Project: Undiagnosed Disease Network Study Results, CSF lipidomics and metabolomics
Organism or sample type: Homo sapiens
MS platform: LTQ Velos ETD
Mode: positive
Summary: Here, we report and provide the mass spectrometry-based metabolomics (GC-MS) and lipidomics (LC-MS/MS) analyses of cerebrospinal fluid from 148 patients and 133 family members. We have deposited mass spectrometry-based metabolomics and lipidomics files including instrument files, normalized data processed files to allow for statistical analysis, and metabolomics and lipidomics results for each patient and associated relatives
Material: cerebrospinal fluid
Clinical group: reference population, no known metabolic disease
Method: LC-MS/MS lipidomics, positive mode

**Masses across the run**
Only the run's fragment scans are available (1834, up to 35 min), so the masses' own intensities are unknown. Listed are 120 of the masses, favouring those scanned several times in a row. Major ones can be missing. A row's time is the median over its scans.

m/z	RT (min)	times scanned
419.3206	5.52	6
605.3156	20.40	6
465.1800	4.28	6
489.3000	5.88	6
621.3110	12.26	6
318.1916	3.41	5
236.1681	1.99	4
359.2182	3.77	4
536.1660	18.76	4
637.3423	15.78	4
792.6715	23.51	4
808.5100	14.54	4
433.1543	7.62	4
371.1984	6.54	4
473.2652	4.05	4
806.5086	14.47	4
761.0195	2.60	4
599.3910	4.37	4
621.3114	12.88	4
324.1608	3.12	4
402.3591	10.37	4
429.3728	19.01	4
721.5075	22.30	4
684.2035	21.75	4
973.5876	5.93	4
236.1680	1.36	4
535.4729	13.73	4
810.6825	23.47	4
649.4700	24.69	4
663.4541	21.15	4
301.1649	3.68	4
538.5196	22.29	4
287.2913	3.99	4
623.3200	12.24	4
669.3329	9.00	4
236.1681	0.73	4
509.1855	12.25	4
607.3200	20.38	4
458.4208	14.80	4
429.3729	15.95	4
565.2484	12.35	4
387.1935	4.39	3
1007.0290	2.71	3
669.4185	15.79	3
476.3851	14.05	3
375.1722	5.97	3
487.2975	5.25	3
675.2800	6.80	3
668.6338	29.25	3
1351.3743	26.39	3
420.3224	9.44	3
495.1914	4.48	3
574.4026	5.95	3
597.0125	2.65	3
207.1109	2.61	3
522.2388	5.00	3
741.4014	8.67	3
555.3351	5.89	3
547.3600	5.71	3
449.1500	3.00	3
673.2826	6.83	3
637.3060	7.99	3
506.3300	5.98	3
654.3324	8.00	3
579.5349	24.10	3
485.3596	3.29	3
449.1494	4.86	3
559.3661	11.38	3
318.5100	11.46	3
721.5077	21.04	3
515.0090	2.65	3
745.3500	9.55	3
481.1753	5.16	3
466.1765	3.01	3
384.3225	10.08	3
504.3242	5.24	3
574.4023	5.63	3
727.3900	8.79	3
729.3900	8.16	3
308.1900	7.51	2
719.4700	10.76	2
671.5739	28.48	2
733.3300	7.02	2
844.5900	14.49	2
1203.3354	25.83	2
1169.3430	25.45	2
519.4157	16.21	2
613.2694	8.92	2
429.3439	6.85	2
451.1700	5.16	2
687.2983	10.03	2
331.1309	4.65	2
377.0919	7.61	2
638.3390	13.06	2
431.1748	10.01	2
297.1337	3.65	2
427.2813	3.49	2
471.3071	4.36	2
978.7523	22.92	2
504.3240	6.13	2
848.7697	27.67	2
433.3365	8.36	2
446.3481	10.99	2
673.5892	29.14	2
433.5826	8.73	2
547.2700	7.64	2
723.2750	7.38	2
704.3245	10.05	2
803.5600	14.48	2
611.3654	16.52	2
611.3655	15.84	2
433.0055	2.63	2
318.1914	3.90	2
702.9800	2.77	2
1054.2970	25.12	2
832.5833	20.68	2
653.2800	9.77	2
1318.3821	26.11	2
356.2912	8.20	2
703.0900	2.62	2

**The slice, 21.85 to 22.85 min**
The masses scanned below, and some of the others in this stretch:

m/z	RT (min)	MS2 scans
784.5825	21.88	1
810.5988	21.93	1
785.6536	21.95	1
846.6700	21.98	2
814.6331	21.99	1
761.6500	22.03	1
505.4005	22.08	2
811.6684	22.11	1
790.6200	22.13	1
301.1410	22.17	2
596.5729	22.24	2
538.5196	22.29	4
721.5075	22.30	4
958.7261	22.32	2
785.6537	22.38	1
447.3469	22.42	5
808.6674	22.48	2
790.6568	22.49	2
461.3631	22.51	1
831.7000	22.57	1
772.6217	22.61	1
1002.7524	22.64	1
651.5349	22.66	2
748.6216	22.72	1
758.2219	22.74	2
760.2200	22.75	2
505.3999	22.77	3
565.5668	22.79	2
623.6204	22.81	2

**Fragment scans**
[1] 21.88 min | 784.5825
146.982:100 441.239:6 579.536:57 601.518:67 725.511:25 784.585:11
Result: Tentative composition C42H84NNaO8P+.

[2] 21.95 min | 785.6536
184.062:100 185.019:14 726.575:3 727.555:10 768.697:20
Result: Likely formula C45H89N2O6P ([M+H]+, ion C45H90N2O6P+). Likely class: Sphingolipids. This scan alone may not settle the call.

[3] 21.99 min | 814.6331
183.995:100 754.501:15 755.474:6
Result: Tentative composition C46H89NO8P+.

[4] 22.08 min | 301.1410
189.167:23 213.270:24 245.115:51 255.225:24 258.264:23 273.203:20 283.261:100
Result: Likely formula C16H22O4 ([M+Na]+, ion C16H22NaO4+).

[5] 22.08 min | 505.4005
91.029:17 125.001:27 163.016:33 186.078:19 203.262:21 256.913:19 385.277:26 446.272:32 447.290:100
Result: Tentative composition C30H53N2O4+. This scan alone may not settle the call.

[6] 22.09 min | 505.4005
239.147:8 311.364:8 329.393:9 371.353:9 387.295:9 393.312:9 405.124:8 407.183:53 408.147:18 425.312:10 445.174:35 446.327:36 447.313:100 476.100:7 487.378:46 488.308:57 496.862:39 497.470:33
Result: Tentative composition C30H53N2O4+. This scan alone may not settle the call.

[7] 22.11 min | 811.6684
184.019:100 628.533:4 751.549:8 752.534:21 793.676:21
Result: Likely formula C47H91N2O6P ([M+H]+, ion C47H92N2O6P+). This scan alone may not settle the call.

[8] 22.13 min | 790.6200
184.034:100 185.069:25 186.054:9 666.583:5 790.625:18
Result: Tentative composition C47H84NO8+. This scan alone may not settle the call. Some main peaks are unassigned, so the spectrum may be mixed.

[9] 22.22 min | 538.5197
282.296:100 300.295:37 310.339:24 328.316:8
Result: Ion formula C34H68NO3+; adduct and structure open. This scan alone may not settle the call. Some main peaks are unassigned, so the spectrum may be mixed.

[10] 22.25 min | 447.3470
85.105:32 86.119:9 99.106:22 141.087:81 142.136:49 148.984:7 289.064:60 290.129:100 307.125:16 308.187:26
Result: Tentative composition C28H47O4+. Some main peaks are unassigned, so the spectrum may be mixed.

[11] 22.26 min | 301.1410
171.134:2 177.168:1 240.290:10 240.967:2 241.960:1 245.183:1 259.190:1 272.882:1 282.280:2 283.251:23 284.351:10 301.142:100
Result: Tentative composition C16H22NaO4+. This scan alone may not settle the call.

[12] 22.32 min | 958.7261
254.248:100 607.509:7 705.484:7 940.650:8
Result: Likely formula C57H100NO8P ([M+H]+, ion C57H101NO8P+). Likely class: Glycerophospholipids.
Ranked candidates for C57H100NO8P [M+H]+:
CCCCCC=CCC=CCC=CCC=CCCCC(=O)OC(COC=CCCCCCCC=CCC=CCCCCC)COP(=O)(O)OCCNC(=O)CCCCCCCCCCCCC (0.13)
CCC=CCC=CCC=CCC=CCC=CCCCC(=O)OC(COC=CCCCCCCCCCCC=CCCCC)COP(=O)(O)OCCNC(=O)CCCCCCCCCCCCC (0.11)
CCC=CCC=CCC=CCC=CCC=CCCCC(=O)OC(COC=CCCCCCCCCC=CCCCCCC)COP(=O)(O)OCCNC(=O)CCCCCCCCCCCCC (0.11)
CCC=CCC=CCC=CCC=CCC=CCC=CCCCCC(=O)OC(COC=CCCCCCCCCCCCC)COP(=O)(O)OCCNC(=O)CCCCCCCCCCCCC (0.10)
CCC=CCC=CCC=CCC=CCC=CCCCC(=O)OC(COC=CCCCCCCC=CCCCCCCCC)COP(=O)(O)OCCNC(=O)CCCCCCCCCCCCC (0.10)
other (0.45)

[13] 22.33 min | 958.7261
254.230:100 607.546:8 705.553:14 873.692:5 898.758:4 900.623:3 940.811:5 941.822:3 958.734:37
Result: Tentative composition C57H101NO8P+. This scan alone may not settle the call. Some main peaks are unassigned, so the spectrum may be mixed.

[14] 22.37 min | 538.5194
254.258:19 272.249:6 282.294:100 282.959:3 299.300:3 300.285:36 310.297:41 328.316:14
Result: Ion formula C34H68NO3+; adduct and structure open. This scan alone may not settle the call.

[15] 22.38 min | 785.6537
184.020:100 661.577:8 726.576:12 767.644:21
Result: Tentative composition C45H90N2O6P+. This scan alone may not settle the call.

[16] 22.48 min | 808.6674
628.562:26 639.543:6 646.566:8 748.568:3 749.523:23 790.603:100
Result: Ion formula C48H90NO8+; adduct and structure open. This scan alone may not settle the call. Some main peaks are unassigned, so the spectrum may be mixed.

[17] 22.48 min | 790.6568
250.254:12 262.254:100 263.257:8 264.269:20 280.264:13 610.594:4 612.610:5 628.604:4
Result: Tentatively the lipid HexCer 42:3;O2 (C48H89NO8, [M+H-H2O]+).

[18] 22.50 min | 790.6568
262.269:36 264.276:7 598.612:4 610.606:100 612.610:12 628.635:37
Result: Tentatively the lipid HexCer 42:3;O2 (C48H89NO8, [M+H-H2O]+). This scan alone may not settle the call.

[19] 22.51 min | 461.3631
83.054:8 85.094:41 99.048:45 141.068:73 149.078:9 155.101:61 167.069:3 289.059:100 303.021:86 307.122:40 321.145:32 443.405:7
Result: Tentative composition C29H49O4+. This scan alone may not settle the call. Some main peaks are unassigned, so the spectrum may be mixed.

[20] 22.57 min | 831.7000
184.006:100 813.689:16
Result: Tentative composition C47H96N2O7P+. This scan alone may not settle the call.

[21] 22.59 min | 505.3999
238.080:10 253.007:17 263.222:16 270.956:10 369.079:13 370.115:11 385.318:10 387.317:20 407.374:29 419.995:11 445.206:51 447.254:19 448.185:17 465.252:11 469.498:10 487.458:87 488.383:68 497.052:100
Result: Tentative composition C30H53N2O4+. This scan alone may not settle the call.

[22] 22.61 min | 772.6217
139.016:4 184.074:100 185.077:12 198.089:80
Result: [M+H]+ of PC O-36:2, C44H86NO7P (rule-based lipid annotation).

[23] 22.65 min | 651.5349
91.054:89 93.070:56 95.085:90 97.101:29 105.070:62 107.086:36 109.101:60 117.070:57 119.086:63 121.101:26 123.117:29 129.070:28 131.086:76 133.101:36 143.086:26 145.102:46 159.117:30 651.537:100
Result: Likely formula C43H72O5 ([M+H-H2O]+, ion C43H71O4+). Likely class: Glycerolipids.

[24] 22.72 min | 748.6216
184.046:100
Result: Tentative composition C42H87NO7P+.

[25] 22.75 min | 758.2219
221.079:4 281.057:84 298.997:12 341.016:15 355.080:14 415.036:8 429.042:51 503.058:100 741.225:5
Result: Reads as siloxane background ion. This scan alone may not settle the call.

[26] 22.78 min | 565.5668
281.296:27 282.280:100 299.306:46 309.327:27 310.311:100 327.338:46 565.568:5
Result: [M+H]+ of C36H72N2O2; probably N-[2-(hexadecanoylamino)ethyl]octadecanamide, CCCCCCCCCCCCCCCCCC(=O)NCCNC(=O)CCCCCCCCCCCCCCC or a near isomer.

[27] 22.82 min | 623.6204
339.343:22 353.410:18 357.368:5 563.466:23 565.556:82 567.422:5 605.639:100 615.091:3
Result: Reads as inorganic or metal-containing ion.

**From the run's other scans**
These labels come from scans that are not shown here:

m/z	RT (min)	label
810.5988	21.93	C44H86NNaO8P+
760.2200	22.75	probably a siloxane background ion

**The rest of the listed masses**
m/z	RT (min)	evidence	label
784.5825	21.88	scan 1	tentatively C42H84NNaO8P+
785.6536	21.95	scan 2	probably C45H89N2O6P [M+H]+
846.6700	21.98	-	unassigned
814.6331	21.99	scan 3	tentatively C46H89NO8P+
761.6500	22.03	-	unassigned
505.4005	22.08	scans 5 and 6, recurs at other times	tentatively C30H53N2O4+ (perhaps background, or a peak's tail)
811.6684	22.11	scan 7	probably C47H91N2O6P [M+H]+
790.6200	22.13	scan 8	tentatively C47H84NO8+ (the spectrum may be mixed)
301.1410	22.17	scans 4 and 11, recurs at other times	probably C16H22O4 [M+Na]+ (perhaps background, or a peak's tail)
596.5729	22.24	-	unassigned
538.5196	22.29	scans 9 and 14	probably C34H68NO3+ (the spectrum may be mixed)
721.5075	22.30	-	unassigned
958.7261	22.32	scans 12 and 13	probably C57H100NO8P [M+H]+
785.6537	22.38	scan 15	tentatively C45H90N2O6P+
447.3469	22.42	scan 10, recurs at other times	tentatively C28H47O4+ (the spectrum may be mixed) (perhaps background, or a peak's tail)
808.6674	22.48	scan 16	probably C48H90NO8+ (the spectrum may be mixed)
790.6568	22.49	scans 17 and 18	tentatively HexCer 42:3;O2, C48H89NO8 [M+H-H2O]+
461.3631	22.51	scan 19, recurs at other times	tentatively C29H49O4+ (the spectrum may be mixed) (perhaps background, or a peak's tail)
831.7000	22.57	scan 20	tentatively C47H96N2O7P+
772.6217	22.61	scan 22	PC O-36:2, C44H86NO7P [M+H]+
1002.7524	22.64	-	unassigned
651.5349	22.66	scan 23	probably C43H72O5 [M+H-H2O]+
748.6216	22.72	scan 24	tentatively C42H87NO7P+
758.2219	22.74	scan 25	probably a siloxane background ion
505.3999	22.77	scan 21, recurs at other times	tentatively C30H53N2O4+ (perhaps background, or a peak's tail)
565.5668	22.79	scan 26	likely N-[2-(hexadecanoylamino)ethyl]octadecanamide or an isomer, C36H72N2O2 [M+H]+, usually a lab contaminant
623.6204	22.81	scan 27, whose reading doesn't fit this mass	unassigned